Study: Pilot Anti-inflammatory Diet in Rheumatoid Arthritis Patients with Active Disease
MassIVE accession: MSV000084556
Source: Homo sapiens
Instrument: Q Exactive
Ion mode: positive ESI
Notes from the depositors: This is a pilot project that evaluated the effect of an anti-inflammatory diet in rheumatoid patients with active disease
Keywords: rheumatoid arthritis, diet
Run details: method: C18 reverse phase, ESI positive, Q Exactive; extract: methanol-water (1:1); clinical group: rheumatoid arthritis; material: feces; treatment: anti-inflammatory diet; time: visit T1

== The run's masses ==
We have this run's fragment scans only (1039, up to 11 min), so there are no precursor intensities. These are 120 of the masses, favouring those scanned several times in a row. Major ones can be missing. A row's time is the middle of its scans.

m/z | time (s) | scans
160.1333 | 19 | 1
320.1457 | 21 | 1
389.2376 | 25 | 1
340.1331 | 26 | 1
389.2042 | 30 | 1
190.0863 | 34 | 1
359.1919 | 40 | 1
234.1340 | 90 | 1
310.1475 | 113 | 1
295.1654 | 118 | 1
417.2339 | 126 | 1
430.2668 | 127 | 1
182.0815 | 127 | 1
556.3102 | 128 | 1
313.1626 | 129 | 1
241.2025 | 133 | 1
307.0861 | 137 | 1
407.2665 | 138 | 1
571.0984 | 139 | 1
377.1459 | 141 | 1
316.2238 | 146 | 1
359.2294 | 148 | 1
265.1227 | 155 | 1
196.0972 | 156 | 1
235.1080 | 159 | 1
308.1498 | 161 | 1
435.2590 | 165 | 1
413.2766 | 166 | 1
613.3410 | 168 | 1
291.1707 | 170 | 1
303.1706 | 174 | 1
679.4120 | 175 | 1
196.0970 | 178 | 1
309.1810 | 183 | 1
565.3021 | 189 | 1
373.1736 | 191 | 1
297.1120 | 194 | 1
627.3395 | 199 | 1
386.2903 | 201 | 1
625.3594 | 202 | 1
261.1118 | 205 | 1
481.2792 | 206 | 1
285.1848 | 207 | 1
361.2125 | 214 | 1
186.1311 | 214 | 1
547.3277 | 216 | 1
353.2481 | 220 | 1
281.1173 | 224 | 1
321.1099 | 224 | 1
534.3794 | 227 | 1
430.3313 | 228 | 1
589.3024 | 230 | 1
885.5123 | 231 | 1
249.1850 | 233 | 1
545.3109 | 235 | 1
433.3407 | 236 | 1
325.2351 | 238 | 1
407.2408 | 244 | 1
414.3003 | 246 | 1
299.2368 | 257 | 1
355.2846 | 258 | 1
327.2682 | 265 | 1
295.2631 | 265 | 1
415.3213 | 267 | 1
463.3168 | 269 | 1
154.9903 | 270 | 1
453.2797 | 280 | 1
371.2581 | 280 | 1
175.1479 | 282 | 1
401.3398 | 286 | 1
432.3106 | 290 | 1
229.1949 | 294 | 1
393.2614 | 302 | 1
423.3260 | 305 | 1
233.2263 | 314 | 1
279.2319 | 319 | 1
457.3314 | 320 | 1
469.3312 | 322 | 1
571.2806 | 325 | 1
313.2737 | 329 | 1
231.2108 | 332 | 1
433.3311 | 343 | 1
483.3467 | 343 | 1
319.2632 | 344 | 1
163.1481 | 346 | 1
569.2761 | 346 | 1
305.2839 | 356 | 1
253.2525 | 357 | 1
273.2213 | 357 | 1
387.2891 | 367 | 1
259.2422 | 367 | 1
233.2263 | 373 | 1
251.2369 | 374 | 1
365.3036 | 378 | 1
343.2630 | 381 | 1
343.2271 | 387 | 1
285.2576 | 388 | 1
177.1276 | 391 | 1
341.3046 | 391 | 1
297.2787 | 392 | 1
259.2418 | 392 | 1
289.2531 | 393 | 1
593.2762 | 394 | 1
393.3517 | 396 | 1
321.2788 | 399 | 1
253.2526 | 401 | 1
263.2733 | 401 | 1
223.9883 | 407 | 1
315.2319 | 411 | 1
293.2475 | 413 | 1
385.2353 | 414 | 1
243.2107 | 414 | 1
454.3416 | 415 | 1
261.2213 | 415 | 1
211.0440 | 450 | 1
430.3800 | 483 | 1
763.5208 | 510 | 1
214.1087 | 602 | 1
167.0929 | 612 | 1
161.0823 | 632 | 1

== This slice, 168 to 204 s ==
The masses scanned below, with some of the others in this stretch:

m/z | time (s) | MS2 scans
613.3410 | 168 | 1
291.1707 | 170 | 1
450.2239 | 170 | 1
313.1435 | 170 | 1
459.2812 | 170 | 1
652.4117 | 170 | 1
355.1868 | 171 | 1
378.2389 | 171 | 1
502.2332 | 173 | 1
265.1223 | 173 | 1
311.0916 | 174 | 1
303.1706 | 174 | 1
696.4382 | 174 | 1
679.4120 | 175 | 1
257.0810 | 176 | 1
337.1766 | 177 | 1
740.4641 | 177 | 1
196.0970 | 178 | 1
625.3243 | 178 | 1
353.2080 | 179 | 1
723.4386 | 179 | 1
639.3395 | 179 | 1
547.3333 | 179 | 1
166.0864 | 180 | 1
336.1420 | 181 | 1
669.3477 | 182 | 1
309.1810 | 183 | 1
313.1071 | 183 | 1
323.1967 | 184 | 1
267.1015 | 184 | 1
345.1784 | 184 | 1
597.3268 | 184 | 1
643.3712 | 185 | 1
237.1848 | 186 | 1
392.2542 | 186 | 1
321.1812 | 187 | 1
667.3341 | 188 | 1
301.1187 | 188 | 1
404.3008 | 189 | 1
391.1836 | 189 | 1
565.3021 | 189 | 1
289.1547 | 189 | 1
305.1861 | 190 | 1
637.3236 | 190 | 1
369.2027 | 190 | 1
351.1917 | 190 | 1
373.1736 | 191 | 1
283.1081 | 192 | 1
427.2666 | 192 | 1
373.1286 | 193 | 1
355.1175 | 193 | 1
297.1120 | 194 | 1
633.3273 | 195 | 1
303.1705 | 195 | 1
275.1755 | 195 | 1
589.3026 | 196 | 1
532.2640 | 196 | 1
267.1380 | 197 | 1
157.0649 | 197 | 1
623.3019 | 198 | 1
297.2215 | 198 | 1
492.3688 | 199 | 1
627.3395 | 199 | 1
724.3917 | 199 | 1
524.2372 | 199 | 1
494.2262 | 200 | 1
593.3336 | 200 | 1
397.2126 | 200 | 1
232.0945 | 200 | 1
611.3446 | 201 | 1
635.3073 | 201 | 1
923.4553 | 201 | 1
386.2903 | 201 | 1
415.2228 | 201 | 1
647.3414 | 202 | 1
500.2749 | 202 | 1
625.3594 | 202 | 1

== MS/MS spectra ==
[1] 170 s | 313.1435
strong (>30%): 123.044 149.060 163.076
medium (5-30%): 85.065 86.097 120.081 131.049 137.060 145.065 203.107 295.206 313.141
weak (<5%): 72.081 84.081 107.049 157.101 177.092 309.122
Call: By mass alone: 123.044 C7H7O2+, 120.081 C8H10N+, 86.097 C5H12N+, 85.065 C5H9O+. No formula scored well. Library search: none.

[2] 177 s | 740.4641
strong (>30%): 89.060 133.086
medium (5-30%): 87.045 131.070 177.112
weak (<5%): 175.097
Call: [M+NH4]+ of C32H66O17, probably HO-PEG16-OH, OCCOCCOCCOCCOCCOCCOCCOCCOCCOCCOCCOCCOCCOCCOCCOCCO. Class: Organooxygen compounds.
Possible structures for C32H66O17 [M+NH4]+ (probability):
  HO-PEG16-OH, OCCOCCOCCOCCOCCOCCOCCOCCOCCOCCOCCOCCOCCOCCOCCOCCO 0.84
  none of these 0.16

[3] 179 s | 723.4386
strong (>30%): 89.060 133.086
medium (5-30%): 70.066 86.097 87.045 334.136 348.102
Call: Elutes with scan 2, and together they fit one molecule, C32H66O17, as [M+NH4]+ there and [M+H]+ here. Going by this scan only: By mass alone: 133.086 C6H13O3+, 89.060 C4H9O2+, 87.045 C4H7O2+, 86.097 C5H12N+, 70.066 C4H8N+. No formula scored well. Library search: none.

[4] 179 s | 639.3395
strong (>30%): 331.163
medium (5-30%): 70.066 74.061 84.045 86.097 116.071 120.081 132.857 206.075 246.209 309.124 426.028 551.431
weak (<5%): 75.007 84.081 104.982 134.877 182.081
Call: By mass alone: 116.071 C5H10NO2+, 86.097 C5H12N+, 84.045 C4H6NO+, 74.061 C3H8NO+, 70.066 C4H8N+. No formula scored well. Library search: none.

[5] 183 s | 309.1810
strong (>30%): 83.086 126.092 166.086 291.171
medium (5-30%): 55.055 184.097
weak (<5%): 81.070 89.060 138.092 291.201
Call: Mass differences fit H2O to 291.171. Tentative composition C16H25N2O4+. A better scan would help confirm this.

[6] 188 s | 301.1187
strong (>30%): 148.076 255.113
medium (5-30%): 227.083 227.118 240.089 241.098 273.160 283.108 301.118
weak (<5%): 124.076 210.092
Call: Likely formula C16H16N2O4 ([M+H]+, ion C16H17N2O4+).

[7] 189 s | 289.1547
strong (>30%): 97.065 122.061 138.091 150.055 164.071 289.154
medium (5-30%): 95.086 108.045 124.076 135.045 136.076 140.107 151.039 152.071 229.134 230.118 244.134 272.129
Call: Fragments: 150.055 C8H8NO2+, 138.091 C8H12NO+. Composition C16H21N2O3+; not identified further.

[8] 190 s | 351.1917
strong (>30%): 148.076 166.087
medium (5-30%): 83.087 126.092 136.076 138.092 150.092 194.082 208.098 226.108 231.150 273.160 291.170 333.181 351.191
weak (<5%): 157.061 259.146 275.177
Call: Tentative composition C18H27N2O5+.

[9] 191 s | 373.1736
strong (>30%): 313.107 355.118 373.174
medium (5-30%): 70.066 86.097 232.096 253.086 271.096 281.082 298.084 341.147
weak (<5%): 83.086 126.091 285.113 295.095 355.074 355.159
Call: Composition C18H26N2NaO5+; not identified further. Another ion of the same compound would help confirm this.

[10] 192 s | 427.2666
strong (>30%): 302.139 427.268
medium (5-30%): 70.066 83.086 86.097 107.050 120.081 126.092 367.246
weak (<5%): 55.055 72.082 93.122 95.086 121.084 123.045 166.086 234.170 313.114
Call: Mass differences fit C2H4O2 to 367.246. By mass alone: 126.092 C7H12NO+, 120.081 C8H10N+, 107.050 C7H7O+, 86.097 C5H12N+, 83.086 C6H11+. No formula scored well. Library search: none.

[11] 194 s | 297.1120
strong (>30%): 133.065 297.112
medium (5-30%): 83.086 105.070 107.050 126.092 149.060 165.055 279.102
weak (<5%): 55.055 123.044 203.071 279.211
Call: Mass differences fit H2O to 279.102. Assigned product ions: 279.102 C18H15O3+, 149.060 C9H9O2+, 133.065 C9H9O+. Composition C18H17O4+; not identified further.
Possible structures for C18H18O5 [M+H-H2O]+ (probability):
  4-Hydroxyenterolactone, O=C1OCC(Cc2cccc(O)c2)C1Cc1ccc(O)c(O)c1 0.24
  5-Hydroxyenterolactone, O=C1OCC(Cc2cccc(O)c2)C1Cc1cc(O)cc(O)c1 0.20
  6-Hydroxyenterolactone, O=C1OCC(Cc2cccc(O)c2)C1Cc1cc(O)ccc1O 0.09
  2-Hydroxyenterolactone, O=C1OCC(Cc2cccc(O)c2)C1Cc1cccc(O)c1O 0.04
  none of these 0.43

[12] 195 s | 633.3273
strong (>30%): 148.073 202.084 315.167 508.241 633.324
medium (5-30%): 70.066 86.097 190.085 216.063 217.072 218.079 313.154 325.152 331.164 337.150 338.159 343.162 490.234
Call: By mass alone: 86.097 C5H12N+, 70.066 C4H8N+. No formula scored well. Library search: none.

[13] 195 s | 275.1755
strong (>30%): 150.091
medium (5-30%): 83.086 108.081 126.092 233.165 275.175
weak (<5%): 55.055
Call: Tentative composition C16H23N2O2+.

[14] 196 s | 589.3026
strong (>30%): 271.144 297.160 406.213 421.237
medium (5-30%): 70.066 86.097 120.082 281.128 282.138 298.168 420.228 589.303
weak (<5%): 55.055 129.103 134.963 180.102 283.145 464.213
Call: Likely formula C33H40N4O6 ([M+H]+, ion C33H41N4O6+). Class: Tetrapyrroles and derivatives.
Possible structures for C33H40N4O6 [M+H]+ (probability):
  C=CC1=C(C)C(CC2=NC(=Cc3[nH]c(CC4NC(=O)C(C)=C4CC)c(C)c3CCC(=O)O)C(CCC(=O)O)=C2C)NC1=O 0.15
  none of these 0.85

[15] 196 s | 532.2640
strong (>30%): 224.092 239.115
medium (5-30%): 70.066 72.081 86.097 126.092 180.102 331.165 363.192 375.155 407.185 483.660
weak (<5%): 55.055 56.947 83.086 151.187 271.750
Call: By mass alone: 126.092 C7H12NO+, 86.097 C5H12N+, 72.081 C4H10N+, 70.066 C4H8N+. No formula scored well. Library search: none.

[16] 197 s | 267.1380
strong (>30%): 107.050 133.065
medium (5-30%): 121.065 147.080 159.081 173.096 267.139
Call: Composition C18H19O2+; not identified further.

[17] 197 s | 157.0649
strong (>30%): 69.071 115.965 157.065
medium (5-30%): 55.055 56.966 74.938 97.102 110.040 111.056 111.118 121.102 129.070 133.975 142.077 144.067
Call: Mass differences fit CO to 129.070. Tentative composition C11H9O+. Possibly formed in the source.

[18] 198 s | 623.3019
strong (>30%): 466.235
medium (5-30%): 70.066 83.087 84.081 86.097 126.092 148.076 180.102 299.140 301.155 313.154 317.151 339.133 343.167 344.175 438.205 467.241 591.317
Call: By mass alone: 126.092 C7H12NO+, 86.097 C5H12N+, 84.081 C5H10N+. No formula scored well. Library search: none.

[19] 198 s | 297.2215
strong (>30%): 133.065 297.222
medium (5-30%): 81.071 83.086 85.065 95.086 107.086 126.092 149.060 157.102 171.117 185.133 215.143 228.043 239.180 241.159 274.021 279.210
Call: Mass differences fit C4H8 to 241.159. Tentative composition C21H29O+.
Possible structures (probability):
  7-Dehydropregnenolone, CC(=O)C1CCC2C3=CC=C4CC(O)CCC4(C)C3CCC12C as [M+H-H2O]+ 0.30
  CC(=O)C1CCC2C3=CC=C4C=CCCC4(C)C3CCC12C as [M+H]+ 0.12
  CC(=O)C1CCC2C3=CC=C4CCCC(O)C4(C)C3CCC12C as [M+H-H2O]+ 0.04
  none of these 0.54

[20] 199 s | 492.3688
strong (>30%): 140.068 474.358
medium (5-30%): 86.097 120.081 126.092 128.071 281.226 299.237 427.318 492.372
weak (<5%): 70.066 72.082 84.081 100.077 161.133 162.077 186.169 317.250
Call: Mass differences fit H2O to 474.358. By mass alone: 128.071 C6H10NO2+, 126.092 C7H12NO+, 120.081 C8H10N+, 86.097 C5H12N+. No formula scored well. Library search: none.

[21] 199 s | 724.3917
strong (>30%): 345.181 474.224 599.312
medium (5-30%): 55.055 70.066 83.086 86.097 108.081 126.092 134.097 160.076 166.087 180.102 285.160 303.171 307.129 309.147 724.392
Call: Peaks explained: 474.224 C24H32N3O7+, 345.181 C19H25N2O4+. Tentative composition C38H54N5O9+.

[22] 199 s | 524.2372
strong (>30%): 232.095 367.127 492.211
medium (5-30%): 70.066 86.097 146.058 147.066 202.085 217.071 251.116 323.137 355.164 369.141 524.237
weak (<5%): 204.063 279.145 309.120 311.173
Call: Mass differences fit CH4O to 492.211. By mass alone: 147.066 C6H11O4+, 86.097 C5H12N+, 70.066 C4H8N+. No formula scored well. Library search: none.

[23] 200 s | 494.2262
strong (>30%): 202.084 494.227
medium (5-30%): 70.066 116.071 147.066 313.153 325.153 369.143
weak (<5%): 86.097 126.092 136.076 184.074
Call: Tentative composition C25H33N3NaO6+. Another ion of the same compound would help confirm this.

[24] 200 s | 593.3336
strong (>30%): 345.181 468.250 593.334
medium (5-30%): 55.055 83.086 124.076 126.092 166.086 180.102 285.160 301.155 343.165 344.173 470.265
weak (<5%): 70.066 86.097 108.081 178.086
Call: Tentatively Urobilinogen, CCC1=C(C)C(Cc2[nH]c(Cc3[nH]c(CC4NC(=O)C(C)=C4CC)c(C)c3CCC(=O)O)c(CCC(=O)O)c2C)NC1=O (C33H44N4O6, [M+H]+).
Possible structures for C33H44N4O6 [M+H]+ (probability):
  Urobilinogen, CCC1=C(C)C(Cc2[nH]c(Cc3[nH]c(CC4NC(=O)C(C)=C4CC)c(C)c3CCC(=O)O)c(CCC(=O)O)c2C)NC1=O 0.53
  none of these 0.47

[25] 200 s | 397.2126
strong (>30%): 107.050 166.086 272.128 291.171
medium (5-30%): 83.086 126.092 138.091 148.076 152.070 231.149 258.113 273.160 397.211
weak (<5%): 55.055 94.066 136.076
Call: Tentative composition C23H29N2O4+.

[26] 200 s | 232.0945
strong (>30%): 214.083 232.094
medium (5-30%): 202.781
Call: Mass differences fit H2O to 214.083. Composition C11H15NNaO3+; not identified further. Another ion of the same compound would help confirm this.

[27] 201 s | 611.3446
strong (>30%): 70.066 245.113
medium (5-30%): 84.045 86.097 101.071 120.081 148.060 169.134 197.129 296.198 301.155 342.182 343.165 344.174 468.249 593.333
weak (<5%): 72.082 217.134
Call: Likely formula C33H46N4O7 ([M+H]+, ion C33H47N4O7+). A better scan would help confirm this.

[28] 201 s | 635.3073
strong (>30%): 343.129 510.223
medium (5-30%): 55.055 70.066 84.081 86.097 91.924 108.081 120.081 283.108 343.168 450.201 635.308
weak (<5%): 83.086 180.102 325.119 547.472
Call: Likely formula C34H42N4O8 ([M+H]+, ion C34H43N4O8+).

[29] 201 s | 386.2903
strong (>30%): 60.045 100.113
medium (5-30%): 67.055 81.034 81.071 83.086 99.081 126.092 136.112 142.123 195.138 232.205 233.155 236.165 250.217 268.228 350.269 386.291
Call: Peaks explained: 136.112 C9H14N+, 100.113 C6H14N+, 99.081 C6H11O+, 60.045 C2H6NO+. Tentative composition C21H40NO5+.

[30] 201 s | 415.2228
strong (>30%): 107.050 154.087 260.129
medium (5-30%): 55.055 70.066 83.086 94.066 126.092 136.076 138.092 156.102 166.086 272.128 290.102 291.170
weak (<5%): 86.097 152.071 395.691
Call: Fragments: 260.129 C15H18NO3+, 154.087 C8H12NO2+, 107.050 C7H7O+. Likely formula C23H30N2O5 ([M+H]+, ion C23H31N2O5+).

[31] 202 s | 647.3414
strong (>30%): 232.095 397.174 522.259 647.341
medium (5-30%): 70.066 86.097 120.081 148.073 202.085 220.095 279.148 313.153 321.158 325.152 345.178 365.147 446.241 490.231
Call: Likely formula C34H48N4O7 ([M+Na]+, ion C34H48N4NaO7+).

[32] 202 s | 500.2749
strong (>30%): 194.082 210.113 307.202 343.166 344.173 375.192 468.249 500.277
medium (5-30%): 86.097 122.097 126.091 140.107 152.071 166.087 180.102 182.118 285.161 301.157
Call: Mass differences fit CH4O to 468.249. Tentative composition C27H38N3O6+.

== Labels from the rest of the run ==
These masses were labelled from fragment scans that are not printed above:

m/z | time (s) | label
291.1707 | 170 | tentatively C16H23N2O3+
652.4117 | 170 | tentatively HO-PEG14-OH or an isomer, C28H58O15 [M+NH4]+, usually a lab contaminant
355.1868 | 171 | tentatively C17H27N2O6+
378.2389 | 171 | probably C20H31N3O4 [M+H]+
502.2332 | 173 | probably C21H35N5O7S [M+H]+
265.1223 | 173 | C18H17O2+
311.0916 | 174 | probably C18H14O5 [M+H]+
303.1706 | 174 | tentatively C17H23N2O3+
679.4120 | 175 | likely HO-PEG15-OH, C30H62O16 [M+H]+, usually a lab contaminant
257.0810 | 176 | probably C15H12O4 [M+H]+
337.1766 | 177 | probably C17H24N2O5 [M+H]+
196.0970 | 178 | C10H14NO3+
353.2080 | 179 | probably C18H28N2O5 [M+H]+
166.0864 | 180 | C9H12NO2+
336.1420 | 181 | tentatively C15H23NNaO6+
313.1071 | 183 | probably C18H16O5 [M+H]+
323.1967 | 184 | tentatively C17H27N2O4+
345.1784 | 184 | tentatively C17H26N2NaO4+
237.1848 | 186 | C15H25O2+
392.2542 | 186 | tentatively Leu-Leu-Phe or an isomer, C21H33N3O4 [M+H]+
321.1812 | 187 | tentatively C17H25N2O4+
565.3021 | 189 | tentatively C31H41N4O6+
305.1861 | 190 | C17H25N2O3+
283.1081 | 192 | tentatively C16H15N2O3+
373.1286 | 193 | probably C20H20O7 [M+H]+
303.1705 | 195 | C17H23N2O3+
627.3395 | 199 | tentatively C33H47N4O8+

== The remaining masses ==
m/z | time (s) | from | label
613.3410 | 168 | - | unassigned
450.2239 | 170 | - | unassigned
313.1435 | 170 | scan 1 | unassigned
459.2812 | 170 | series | probably an ethoxylated polymer, in a series with steps of C2H4O
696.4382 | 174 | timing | probably [M+NH4]+ of the molecule that gives 679.4120 (likely HO-PEG15-OH), usually a lab contaminant
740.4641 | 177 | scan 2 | likely HO-PEG16-OH, C32H66O17 [M+NH4]+, usually a lab contaminant
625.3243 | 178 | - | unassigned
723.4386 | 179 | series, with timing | probably [M+H]+ of the molecule that gives 740.4641 (likely HO-PEG16-OH), usually a lab contaminant
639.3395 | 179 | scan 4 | unassigned
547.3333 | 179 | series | probably an ethoxylated polymer, in a series with steps of C2H4O
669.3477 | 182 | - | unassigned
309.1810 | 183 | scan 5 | tentatively C16H25N2O4+
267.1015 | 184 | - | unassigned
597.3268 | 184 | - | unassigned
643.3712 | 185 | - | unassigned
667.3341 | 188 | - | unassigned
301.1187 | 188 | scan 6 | probably C16H16N2O4 [M+H]+
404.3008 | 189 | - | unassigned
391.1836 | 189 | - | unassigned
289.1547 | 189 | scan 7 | C16H21N2O3+
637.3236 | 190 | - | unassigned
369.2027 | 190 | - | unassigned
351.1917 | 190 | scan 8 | tentatively C18H27N2O5+
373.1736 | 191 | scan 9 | probably C18H26N2NaO5+
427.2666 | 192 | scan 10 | unassigned
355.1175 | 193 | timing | probably [M+H-H2O]+ of the molecule that gives 373.1286 (C20H20O7)
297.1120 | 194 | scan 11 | C18H17O4+
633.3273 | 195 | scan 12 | unassigned
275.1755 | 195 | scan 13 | tentatively C16H23N2O2+
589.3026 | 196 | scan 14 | probably C33H40N4O6 [M+H]+
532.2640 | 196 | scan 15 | unassigned
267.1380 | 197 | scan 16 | C18H19O2+
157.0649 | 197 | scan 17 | tentatively C11H9O+
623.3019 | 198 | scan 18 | unassigned
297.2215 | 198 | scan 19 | tentatively C21H29O+
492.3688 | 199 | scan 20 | unassigned
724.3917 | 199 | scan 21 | tentatively C38H54N5O9+
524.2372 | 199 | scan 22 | unassigned
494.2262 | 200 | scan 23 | tentatively C25H33N3NaO6+
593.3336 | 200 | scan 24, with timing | tentatively Urobilinogen, C33H44N4O6 [M+H]+, though it may just be [M+H-H2O]+ of the molecule that gives 611.3446 (C33H46N4O7)
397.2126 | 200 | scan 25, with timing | probably [M+H-H2O]+ of the molecule that gives 415.2228 (C23H30N2O5)
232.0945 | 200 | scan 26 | probably C11H15NNaO3+
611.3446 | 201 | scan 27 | probably C33H46N4O7 [M+H]+
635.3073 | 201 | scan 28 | probably C34H42N4O8 [M+H]+
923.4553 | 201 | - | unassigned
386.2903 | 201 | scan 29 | tentatively C21H40NO5+
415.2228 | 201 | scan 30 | probably C23H30N2O5 [M+H]+
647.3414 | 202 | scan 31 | probably C34H48N4O7 [M+Na]+
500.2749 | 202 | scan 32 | tentatively C27H38N3O6+
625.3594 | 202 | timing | probably [M+H]+ of the molecule that gives 647.3414 (C34H48N4O7)

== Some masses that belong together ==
- At 175 s, 2 masses probably come from one molecule, likely HO-PEG15-OH (C30H62O16), usually a lab contaminant: 679.4120 [M+H]+ and 696.4382 [M+NH4]+.
- At 177 s, 2 masses probably come from one molecule, likely HO-PEG16-OH (C32H66O17), usually a lab contaminant: 740.4641 [M+NH4]+ and 723.4386 [M+H]+.
- At 193 s, 2 masses probably come from one molecule, C20H20O7: 373.1286 [M+H]+ and 355.1175 [M+H-H2O]+.
- At 201 s, 2 masses probably come from one molecule, C23H30N2O5: 415.2228 [M+H]+ and 397.2126 [M+H-H2O]+.
- At 202 s, 2 masses probably come from one molecule, C34H48N4O7: 647.3414 [M+Na]+ and 625.3594 [M+H]+.